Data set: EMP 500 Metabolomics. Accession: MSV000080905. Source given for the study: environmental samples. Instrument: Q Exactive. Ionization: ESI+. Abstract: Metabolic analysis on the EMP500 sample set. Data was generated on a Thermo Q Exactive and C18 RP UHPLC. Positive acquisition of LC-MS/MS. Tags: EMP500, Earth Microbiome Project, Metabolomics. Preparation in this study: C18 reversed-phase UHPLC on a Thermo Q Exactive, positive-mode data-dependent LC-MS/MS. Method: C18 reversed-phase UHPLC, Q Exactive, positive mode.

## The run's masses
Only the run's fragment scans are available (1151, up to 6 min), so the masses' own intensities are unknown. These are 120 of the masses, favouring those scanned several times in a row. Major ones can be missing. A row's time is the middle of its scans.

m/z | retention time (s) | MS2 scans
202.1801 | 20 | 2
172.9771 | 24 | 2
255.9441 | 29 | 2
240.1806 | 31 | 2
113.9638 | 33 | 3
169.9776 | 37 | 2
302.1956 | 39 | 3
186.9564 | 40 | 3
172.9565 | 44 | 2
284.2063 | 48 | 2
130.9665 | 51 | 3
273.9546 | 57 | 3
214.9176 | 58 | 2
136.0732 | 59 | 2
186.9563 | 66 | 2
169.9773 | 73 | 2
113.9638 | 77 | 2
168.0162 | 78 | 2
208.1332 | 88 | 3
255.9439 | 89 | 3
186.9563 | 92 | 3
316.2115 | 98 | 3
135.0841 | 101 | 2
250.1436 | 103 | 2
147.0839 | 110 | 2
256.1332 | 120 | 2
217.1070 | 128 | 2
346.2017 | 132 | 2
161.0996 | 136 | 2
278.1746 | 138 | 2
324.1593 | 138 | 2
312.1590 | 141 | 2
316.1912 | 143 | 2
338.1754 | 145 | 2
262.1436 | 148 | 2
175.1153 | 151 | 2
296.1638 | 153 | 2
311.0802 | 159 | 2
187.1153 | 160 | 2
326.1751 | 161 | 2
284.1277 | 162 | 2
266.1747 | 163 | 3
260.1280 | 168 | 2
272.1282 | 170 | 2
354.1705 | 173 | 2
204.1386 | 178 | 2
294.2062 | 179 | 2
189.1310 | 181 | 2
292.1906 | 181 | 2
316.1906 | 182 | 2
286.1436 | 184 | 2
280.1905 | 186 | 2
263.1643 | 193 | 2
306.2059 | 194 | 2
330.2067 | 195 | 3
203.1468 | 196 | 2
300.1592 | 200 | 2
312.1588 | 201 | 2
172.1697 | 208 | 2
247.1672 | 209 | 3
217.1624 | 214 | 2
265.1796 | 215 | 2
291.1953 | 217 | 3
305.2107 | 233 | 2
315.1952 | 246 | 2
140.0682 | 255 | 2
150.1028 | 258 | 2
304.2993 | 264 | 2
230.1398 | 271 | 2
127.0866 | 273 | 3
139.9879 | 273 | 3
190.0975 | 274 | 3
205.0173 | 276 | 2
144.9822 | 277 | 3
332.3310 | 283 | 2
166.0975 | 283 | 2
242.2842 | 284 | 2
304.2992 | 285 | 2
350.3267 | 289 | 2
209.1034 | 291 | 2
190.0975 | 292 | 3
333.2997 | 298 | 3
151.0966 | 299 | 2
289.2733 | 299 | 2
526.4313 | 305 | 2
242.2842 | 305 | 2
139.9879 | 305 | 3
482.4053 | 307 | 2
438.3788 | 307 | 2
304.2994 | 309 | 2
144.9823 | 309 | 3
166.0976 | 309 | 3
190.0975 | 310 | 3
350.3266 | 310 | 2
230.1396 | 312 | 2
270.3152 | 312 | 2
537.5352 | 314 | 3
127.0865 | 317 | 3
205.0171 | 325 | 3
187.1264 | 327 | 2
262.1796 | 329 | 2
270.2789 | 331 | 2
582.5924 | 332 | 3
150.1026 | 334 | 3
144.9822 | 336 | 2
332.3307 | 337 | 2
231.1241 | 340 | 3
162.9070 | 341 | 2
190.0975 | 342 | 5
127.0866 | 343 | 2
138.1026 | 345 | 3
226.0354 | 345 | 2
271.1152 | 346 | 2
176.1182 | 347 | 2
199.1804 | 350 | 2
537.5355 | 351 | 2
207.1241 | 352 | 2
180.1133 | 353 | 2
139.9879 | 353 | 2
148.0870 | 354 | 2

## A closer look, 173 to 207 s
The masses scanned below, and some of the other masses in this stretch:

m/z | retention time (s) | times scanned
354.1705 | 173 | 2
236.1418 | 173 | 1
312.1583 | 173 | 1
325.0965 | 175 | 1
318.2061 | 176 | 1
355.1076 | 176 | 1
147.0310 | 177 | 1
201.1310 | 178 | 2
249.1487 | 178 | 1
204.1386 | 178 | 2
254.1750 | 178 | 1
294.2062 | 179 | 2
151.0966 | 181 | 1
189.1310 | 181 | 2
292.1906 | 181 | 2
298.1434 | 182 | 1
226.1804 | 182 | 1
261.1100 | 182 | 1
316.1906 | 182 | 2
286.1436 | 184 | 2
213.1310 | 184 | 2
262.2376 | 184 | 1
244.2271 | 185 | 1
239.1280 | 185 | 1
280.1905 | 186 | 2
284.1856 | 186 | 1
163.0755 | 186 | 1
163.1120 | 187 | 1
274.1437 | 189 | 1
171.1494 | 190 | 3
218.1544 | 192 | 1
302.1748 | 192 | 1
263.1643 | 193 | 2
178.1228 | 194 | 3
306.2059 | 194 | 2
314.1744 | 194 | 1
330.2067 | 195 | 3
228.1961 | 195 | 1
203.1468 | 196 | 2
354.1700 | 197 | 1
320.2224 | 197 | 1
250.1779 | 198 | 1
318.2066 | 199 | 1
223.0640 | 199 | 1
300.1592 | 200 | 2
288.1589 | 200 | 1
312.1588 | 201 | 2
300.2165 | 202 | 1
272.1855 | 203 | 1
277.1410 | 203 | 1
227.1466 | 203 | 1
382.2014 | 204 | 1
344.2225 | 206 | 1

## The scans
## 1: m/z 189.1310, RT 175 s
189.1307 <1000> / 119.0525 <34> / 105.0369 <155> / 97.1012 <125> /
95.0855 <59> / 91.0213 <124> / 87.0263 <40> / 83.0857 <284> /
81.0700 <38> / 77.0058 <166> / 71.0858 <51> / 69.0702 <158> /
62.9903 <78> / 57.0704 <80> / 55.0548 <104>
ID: C10H21OS+; most likely C10H20OS as [M+H]+. No structure assigned. (p = 0.90).
Fragment ions:
55.0548 C4H7+
57.0704 C4H9+
62.9903 CH3OS+
69.0702 C5H9+
71.0858 C5H11+
77.0058 C2H5OS+
81.0700 C6H9+
83.0857 C6H11+
87.0263 C4H7S+
91.0213 C3H7OS+
95.0855 C7H11+
97.1012 C7H13+
105.0369 C4H9OS+
119.0525 C5H11OS+
189.1307 C10H21OS+ precursor

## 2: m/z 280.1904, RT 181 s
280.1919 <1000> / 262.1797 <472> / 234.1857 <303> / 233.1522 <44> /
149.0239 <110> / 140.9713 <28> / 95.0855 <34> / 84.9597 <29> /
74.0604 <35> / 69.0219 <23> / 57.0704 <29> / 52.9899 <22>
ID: Ion formula C16H26NO3+; adduct and structure open. (p = 0.99).
Candidates for C16H25NO3 [M+H]+, with the chance of each:
CC(C)(C)c1ccc(CCCNC(CO)C(=O)O)cc1 0.31
something else 0.69
Fragment ions:
57.0704 C4H9+
74.0604 C3H8NO+
95.0855 C7H11+
149.0239 C8H5O3+
234.1857 C15H24NO+
262.1797 C16H24NO2+
280.1919 C16H26NO3+ precursor

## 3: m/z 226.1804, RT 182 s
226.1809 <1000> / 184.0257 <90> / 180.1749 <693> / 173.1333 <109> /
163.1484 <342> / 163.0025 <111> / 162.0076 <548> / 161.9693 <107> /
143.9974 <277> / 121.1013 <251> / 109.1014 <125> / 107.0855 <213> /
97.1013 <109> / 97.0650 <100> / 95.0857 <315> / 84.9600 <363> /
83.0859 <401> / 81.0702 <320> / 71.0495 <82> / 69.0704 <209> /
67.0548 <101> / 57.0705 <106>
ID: Ion formula C13H24NO2+; adduct and structure open. (p = 1.00).
Fragment ions:
57.0705 C4H9+
67.0548 C5H7+
69.0704 C5H9+
71.0495 C4H7O+
81.0702 C6H9+
83.0859 C6H11+
95.0857 C7H11+
97.0650 C6H9O+
97.1013 C7H13+
107.0855 C8H11+
109.1014 C8H13+
121.1013 C9H13+
163.1484 C12H19+
173.1333 C13H17+
180.1749 C12H22N+
226.1809 C13H24NO2+ precursor

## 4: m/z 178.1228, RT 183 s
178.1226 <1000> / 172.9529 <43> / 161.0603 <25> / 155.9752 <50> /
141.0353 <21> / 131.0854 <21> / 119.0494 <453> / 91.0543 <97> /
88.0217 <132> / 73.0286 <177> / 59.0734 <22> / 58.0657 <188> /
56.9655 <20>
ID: Ion formula C11H16NO+; adduct and structure open. (p = 1.00).
Candidates for C11H16NO [M]+, with the chance of each:
trimethyl(phenacyl)azanium, C[N+](C)(C)CC(=O)c1ccccc1 0.40
(2-formylphenyl)methyl-trimethylazanium, C[N+](C)(C)Cc1ccccc1C=O 0.14
(3-formylphenyl)methyl-trimethylazanium, C[N+](C)(C)Cc1cccc(C=O)c1 0.10
(4-formylphenyl)methyl-trimethylazanium, C[N+](C)(C)Cc1ccc(C=O)cc1 0.03
something else 0.33
Fragment ions:
58.0657 C3H8N+
91.0543 C7H7+
119.0494 C8H7O+
131.0854 C10H11+
178.1226 C11H16NO+ precursor

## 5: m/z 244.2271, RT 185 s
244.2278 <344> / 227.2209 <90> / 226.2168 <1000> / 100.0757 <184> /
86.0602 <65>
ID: C14H30NO2+; most likely C14H29NO2 as [M+H]+. No structure assigned. (p = 0.95).
Fragment ions:
86.0602 C4H8NO+
100.0757 C5H10NO+
226.2168 C14H28NO+
244.2278 C14H30NO2+ precursor

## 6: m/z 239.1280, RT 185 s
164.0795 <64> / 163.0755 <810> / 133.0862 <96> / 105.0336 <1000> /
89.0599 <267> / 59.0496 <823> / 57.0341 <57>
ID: C13H19O4+; most likely C13H18O4 as [M+H]+. No structure assigned. (p = 0.98).
Candidates for C13H18O4 [M+H]+, with the chance of each:
2-[2-(2-methoxyethoxy)ethoxy]-1-phenylethanone, COCCOCCOCC(=O)c1ccccc1 0.14
1-(2-hydroxypropoxy)propan-2-yl benzoate, CC(O)COCC(C)OC(=O)c1ccccc1 0.09
something else 0.77
Fragment ions:
57.0341 C3H5O+
59.0496 C3H7O+
89.0599 C4H9O2+
105.0336 C7H5O+
133.0862 C6H13O3+
163.0755 C10H11O2+

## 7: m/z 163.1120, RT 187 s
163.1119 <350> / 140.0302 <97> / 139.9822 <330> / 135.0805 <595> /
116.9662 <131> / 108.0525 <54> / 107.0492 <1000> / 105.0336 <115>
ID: Ion formula C11H15O+; adduct and structure open. (p = 0.99).
Fragment ions:
105.0336 C7H5O+
107.0492 C7H7O+
135.0805 C9H11O+
163.1119 C11H15O+ precursor

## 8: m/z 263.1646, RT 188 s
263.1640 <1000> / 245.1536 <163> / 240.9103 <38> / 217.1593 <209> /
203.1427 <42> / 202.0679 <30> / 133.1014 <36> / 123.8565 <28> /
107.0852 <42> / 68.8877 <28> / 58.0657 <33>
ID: Ion formula C16H23O3+; adduct and structure open. (p = 0.99).
Fragment ions:
107.0852 C8H11+
133.1014 C10H13+
203.1427 C14H19O+
217.1593 C15H21O+
245.1536 C16H21O2+
263.1640 C16H23O3+ precursor

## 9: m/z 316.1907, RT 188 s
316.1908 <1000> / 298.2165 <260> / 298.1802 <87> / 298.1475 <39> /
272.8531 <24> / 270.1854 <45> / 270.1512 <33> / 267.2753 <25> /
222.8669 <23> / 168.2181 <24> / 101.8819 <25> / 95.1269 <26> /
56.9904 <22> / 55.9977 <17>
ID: Ion formula probably C19H26NO3+.

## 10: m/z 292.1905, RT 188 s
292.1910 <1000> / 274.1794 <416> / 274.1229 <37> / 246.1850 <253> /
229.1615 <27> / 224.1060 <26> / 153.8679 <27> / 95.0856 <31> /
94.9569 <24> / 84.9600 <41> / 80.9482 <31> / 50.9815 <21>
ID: Ion formula C17H26NO3+; adduct and structure open. (p = 0.99).
Fragment ions:
95.0856 C7H11+
246.1850 C16H24NO+
274.1794 C17H24NO2+
292.1910 C17H26NO3+ precursor

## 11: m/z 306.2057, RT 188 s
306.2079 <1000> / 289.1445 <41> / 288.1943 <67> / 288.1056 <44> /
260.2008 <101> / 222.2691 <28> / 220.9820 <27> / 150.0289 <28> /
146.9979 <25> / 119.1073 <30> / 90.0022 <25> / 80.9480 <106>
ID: Ion formula probably C18H28NO3+.

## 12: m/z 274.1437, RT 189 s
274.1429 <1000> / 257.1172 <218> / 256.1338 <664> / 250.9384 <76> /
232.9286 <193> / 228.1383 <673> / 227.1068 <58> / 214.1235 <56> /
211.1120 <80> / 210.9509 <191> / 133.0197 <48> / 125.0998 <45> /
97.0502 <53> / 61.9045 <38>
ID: Ion formula C16H20NO3+; adduct and structure open. (p = 0.99).
Candidates for C16H19NO3 [M+H]+, with the chance of each:
CC1CC23C4CCCN2C=CC(=O)C13C1CC4OC1=O 0.17
something else 0.83
Fragment ions:
211.1120 C15H15O+
214.1235 C14H16NO+
227.1068 C15H15O2+
228.1383 C15H18NO+
256.1338 C16H18NO2+
257.1172 C16H17O3+
274.1429 C16H20NO3+ precursor

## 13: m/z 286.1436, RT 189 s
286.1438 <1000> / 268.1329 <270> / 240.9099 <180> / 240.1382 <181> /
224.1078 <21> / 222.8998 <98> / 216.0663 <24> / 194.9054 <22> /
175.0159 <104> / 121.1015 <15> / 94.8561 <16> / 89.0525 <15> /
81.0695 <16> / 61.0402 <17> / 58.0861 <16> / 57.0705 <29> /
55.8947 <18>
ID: Ion formula C17H20NO3+; adduct and structure open. (p = 0.99).
Fragment ions:
57.0705 C4H9+
81.0695 C6H9+
121.1015 C9H13+
216.0663 C12H10NO3+
224.1078 C15H14NO+
240.1382 C16H18NO+
268.1329 C17H18NO2+
286.1438 C17H20NO3+ precursor

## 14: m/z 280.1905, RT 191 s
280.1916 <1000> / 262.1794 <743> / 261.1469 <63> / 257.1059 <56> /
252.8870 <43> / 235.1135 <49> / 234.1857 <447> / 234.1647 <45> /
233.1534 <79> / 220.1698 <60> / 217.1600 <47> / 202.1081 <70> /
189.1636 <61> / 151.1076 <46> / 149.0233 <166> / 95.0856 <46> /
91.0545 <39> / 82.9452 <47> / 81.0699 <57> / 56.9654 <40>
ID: Ion formula C16H26NO3+; adduct and structure open. (p = 0.98).
Fragment ions:
81.0699 C6H9+
91.0545 C7H7+
95.0856 C7H11+
149.0233 C8H5O3+
189.1636 C14H21+
217.1600 C15H21O+
220.1698 C14H22NO+
233.1534 C15H21O2+
234.1857 C15H24NO+
262.1794 C16H24NO2+
280.1916 C16H26NO3+ precursor

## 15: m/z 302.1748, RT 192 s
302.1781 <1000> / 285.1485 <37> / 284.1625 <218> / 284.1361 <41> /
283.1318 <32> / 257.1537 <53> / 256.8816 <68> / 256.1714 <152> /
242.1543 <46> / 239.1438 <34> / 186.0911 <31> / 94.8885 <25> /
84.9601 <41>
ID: Mass differences fit NH3 to 285.1485, CH3NO to 257.1537, C2H4O2 to 242.1543. Formula: undetermined. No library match.

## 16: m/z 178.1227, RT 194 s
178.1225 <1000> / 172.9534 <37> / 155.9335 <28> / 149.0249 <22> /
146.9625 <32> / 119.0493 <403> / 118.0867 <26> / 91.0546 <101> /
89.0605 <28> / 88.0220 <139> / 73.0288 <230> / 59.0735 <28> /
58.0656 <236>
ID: Ion formula C11H16NO+; adduct and structure open. (p = 1.00).
Candidates for C11H16NO [M]+, with the chance of each:
trimethyl(phenacyl)azanium, C[N+](C)(C)CC(=O)c1ccccc1 0.40
(2-formylphenyl)methyl-trimethylazanium, C[N+](C)(C)Cc1ccccc1C=O 0.14
(3-formylphenyl)methyl-trimethylazanium, C[N+](C)(C)Cc1cccc(C=O)c1 0.10
(4-formylphenyl)methyl-trimethylazanium, C[N+](C)(C)Cc1ccc(C=O)cc1 0.03
something else 0.33
Fragment ions:
58.0656 C3H8N+
91.0546 C7H7+
119.0493 C8H7O+
178.1225 C11H16NO+ precursor

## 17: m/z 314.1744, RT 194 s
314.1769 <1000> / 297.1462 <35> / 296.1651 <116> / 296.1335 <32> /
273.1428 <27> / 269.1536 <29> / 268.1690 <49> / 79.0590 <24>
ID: Ion formula C19H24NO3+; adduct and structure open. (p = 0.91).
Fragment ions:
268.1690 C18H22NO+
269.1536 C18H21O2+
296.1651 C19H22NO2+
314.1769 C19H24NO3+ precursor

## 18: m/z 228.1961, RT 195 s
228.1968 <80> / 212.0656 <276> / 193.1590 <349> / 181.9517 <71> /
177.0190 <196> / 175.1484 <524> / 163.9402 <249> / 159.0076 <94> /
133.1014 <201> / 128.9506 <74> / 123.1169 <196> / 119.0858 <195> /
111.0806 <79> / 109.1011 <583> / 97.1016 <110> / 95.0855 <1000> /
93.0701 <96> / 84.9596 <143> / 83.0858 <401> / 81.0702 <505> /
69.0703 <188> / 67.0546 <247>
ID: Ion formula C13H26NO2+; adduct and structure open. (p = 1.00).
Fragment ions:
67.0546 C5H7+
69.0703 C5H9+
81.0702 C6H9+
83.0858 C6H11+
93.0701 C7H9+
95.0855 C7H11+
97.1016 C7H13+
109.1011 C8H13+
111.0806 C7H11O+
119.0858 C9H11+
123.1169 C9H15+
133.1014 C10H13+
175.1484 C13H19+
193.1590 C13H21O+
228.1968 C13H26NO2+ precursor

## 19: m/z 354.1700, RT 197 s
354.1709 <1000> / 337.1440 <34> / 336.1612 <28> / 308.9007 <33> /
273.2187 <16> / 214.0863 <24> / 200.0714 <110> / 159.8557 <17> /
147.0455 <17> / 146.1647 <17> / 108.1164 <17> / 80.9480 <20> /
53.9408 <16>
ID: Ion formula probably C21H24NO4+. (p = 0.81).
Fragment ions:
200.0714 C12H10NO2+
214.0863 C13H12NO2+
336.1612 C21H22NO3+
337.1440 C21H21O4+
354.1709 C21H24NO4+ precursor

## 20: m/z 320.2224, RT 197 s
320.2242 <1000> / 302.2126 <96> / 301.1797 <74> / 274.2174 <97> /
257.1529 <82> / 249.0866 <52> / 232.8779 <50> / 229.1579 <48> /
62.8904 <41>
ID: Ion formula C19H30NO3+; adduct and structure open. (p = 0.97).
Candidates for C19H29NO3 [M+H]+, with the chance of each:
CC12CCC(=O)NC1CCC1C2CCC2(C)C(C(=O)O)CCC12 0.16
Dihydrotetrabenazine, COc1cc2c(cc1OC)C1CC(O)C(CC(C)C)CN1CC2 0.15
something else 0.69
Fragment ions:
229.1579 C16H21O+
257.1529 C17H21O2+
274.2174 C18H28NO+
302.2126 C19H28NO2+
320.2242 C19H30NO3+ precursor

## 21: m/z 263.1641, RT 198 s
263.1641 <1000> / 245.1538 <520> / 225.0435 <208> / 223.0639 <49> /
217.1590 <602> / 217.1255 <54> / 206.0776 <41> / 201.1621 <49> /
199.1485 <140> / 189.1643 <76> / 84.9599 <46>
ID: Ion formula C16H23O3+; adduct and structure open. (p = 0.99).
Fragment ions:
189.1643 C14H21+
199.1485 C15H19+
217.1590 C15H21O+
245.1538 C16H21O2+
263.1641 C16H23O3+ precursor

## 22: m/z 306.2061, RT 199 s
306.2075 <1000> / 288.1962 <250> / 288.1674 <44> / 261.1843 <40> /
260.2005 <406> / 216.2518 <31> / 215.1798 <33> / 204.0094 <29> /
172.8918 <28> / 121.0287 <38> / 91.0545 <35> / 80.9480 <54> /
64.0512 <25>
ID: Ion formula C18H28NO3+; adduct and structure open. (p = 0.99).
Fragment ions:
91.0545 C7H7+
121.0287 C7H5O2+
215.1798 C16H23+
260.2005 C17H26NO+
261.1843 C17H25O2+
288.1962 C18H26NO2+
306.2075 C18H28NO3+ precursor

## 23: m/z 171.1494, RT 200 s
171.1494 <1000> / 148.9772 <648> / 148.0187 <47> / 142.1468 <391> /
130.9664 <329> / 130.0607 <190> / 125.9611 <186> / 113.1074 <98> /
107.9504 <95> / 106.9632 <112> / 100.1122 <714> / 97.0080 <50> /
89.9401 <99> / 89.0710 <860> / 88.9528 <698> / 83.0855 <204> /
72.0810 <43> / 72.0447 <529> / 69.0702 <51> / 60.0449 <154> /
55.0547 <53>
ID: C9H19N2O+; most likely C9H18N2O as [M+H]+. No structure assigned. (p = 0.90).
Candidates for C9H18N2O [M+H]+, with the chance of each:
3-Cyclohexyl-1,1-dimethylurea, CN(C)C(=O)NC1CCCCC1 0.33
1-Cyclohexyl-3-ethylurea, CCNC(=O)NC1CCCCC1 0.04
something else 0.63
Fragment ions:
55.0547 C4H7+
60.0449 C2H6NO+
69.0702 C5H9+
72.0447 C3H6NO+
72.0810 C4H10N+
83.0855 C6H11+
89.0710 C3H9N2O+
100.1122 C6H14N+
113.1074 C6H13N2+
171.1494 C9H19N2O+ precursor

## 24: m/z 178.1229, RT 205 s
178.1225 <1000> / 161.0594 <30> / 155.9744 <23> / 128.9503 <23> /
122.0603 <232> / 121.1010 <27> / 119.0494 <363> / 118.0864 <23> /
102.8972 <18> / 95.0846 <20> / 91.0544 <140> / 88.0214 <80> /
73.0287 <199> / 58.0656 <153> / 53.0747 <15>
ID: Ion formula C11H16NO+; adduct and structure open. (p = 1.00).
Candidates for C11H16NO [M]+, with the chance of each:
trimethyl(phenacyl)azanium, C[N+](C)(C)CC(=O)c1ccccc1 0.40
(2-formylphenyl)methyl-trimethylazanium, C[N+](C)(C)Cc1ccccc1C=O 0.14
(3-formylphenyl)methyl-trimethylazanium, C[N+](C)(C)Cc1cccc(C=O)c1 0.10
(4-formylphenyl)methyl-trimethylazanium, C[N+](C)(C)Cc1ccc(C=O)cc1 0.03
something else 0.33
Fragment ions:
58.0656 C3H8N+
91.0544 C7H7+
119.0494 C8H7O+
121.1010 C9H13+
122.0603 C7H8NO+
178.1225 C11H16NO+ precursor

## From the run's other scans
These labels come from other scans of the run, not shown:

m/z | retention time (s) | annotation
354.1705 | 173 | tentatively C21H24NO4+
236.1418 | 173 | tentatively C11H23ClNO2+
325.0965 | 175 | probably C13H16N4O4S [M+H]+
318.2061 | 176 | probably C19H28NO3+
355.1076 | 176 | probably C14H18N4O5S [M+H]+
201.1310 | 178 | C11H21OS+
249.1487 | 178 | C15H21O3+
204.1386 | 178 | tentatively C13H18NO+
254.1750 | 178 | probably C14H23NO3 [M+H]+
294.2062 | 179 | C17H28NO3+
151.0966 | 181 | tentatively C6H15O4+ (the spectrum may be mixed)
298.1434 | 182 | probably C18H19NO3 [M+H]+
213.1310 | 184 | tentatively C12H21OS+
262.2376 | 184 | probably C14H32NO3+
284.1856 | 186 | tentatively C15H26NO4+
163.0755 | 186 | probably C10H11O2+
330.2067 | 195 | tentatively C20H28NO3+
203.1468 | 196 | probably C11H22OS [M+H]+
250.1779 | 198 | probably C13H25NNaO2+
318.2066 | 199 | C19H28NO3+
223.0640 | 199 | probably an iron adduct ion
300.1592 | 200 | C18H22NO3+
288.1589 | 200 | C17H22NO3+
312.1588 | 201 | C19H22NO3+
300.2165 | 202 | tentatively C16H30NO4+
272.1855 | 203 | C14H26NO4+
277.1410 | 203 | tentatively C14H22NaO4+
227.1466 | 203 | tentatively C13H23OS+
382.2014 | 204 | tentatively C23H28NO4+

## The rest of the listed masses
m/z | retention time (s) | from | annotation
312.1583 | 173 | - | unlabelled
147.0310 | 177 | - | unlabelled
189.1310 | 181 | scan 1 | probably C10H20OS [M+H]+
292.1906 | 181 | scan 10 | C17H26NO3+
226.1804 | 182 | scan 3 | C13H24NO2+
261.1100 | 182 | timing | probably [M+Na]+ of the molecule that gives 239.1280 (C13H18O4)
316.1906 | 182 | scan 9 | tentatively C19H26NO3+
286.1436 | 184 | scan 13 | C17H20NO3+
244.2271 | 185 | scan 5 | probably C14H29NO2 [M+H]+
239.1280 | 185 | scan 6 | probably C13H18O4 [M+H]+
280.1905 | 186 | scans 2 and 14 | C16H26NO3+
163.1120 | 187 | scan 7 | C11H15O+
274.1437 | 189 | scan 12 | C16H20NO3+
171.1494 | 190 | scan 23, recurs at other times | probably C9H18N2O [M+H]+ (perhaps background, or a peak's tail)
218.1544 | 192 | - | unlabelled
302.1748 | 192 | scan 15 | unlabelled
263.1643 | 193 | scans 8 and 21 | C16H23O3+
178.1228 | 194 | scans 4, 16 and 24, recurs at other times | C11H16NO+ (perhaps background, or a peak's tail)
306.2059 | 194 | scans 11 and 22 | tentatively C18H28NO3+
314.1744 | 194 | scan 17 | C19H24NO3+
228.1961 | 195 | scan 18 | C13H26NO2+
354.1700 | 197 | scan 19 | tentatively C21H24NO4+
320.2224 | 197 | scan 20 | C19H30NO3+
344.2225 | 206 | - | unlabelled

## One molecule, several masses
- At 185 s, 2 masses probably come from one molecule, C13H18O4: 239.1280 [M+H]+ and 261.1100 [M+Na]+.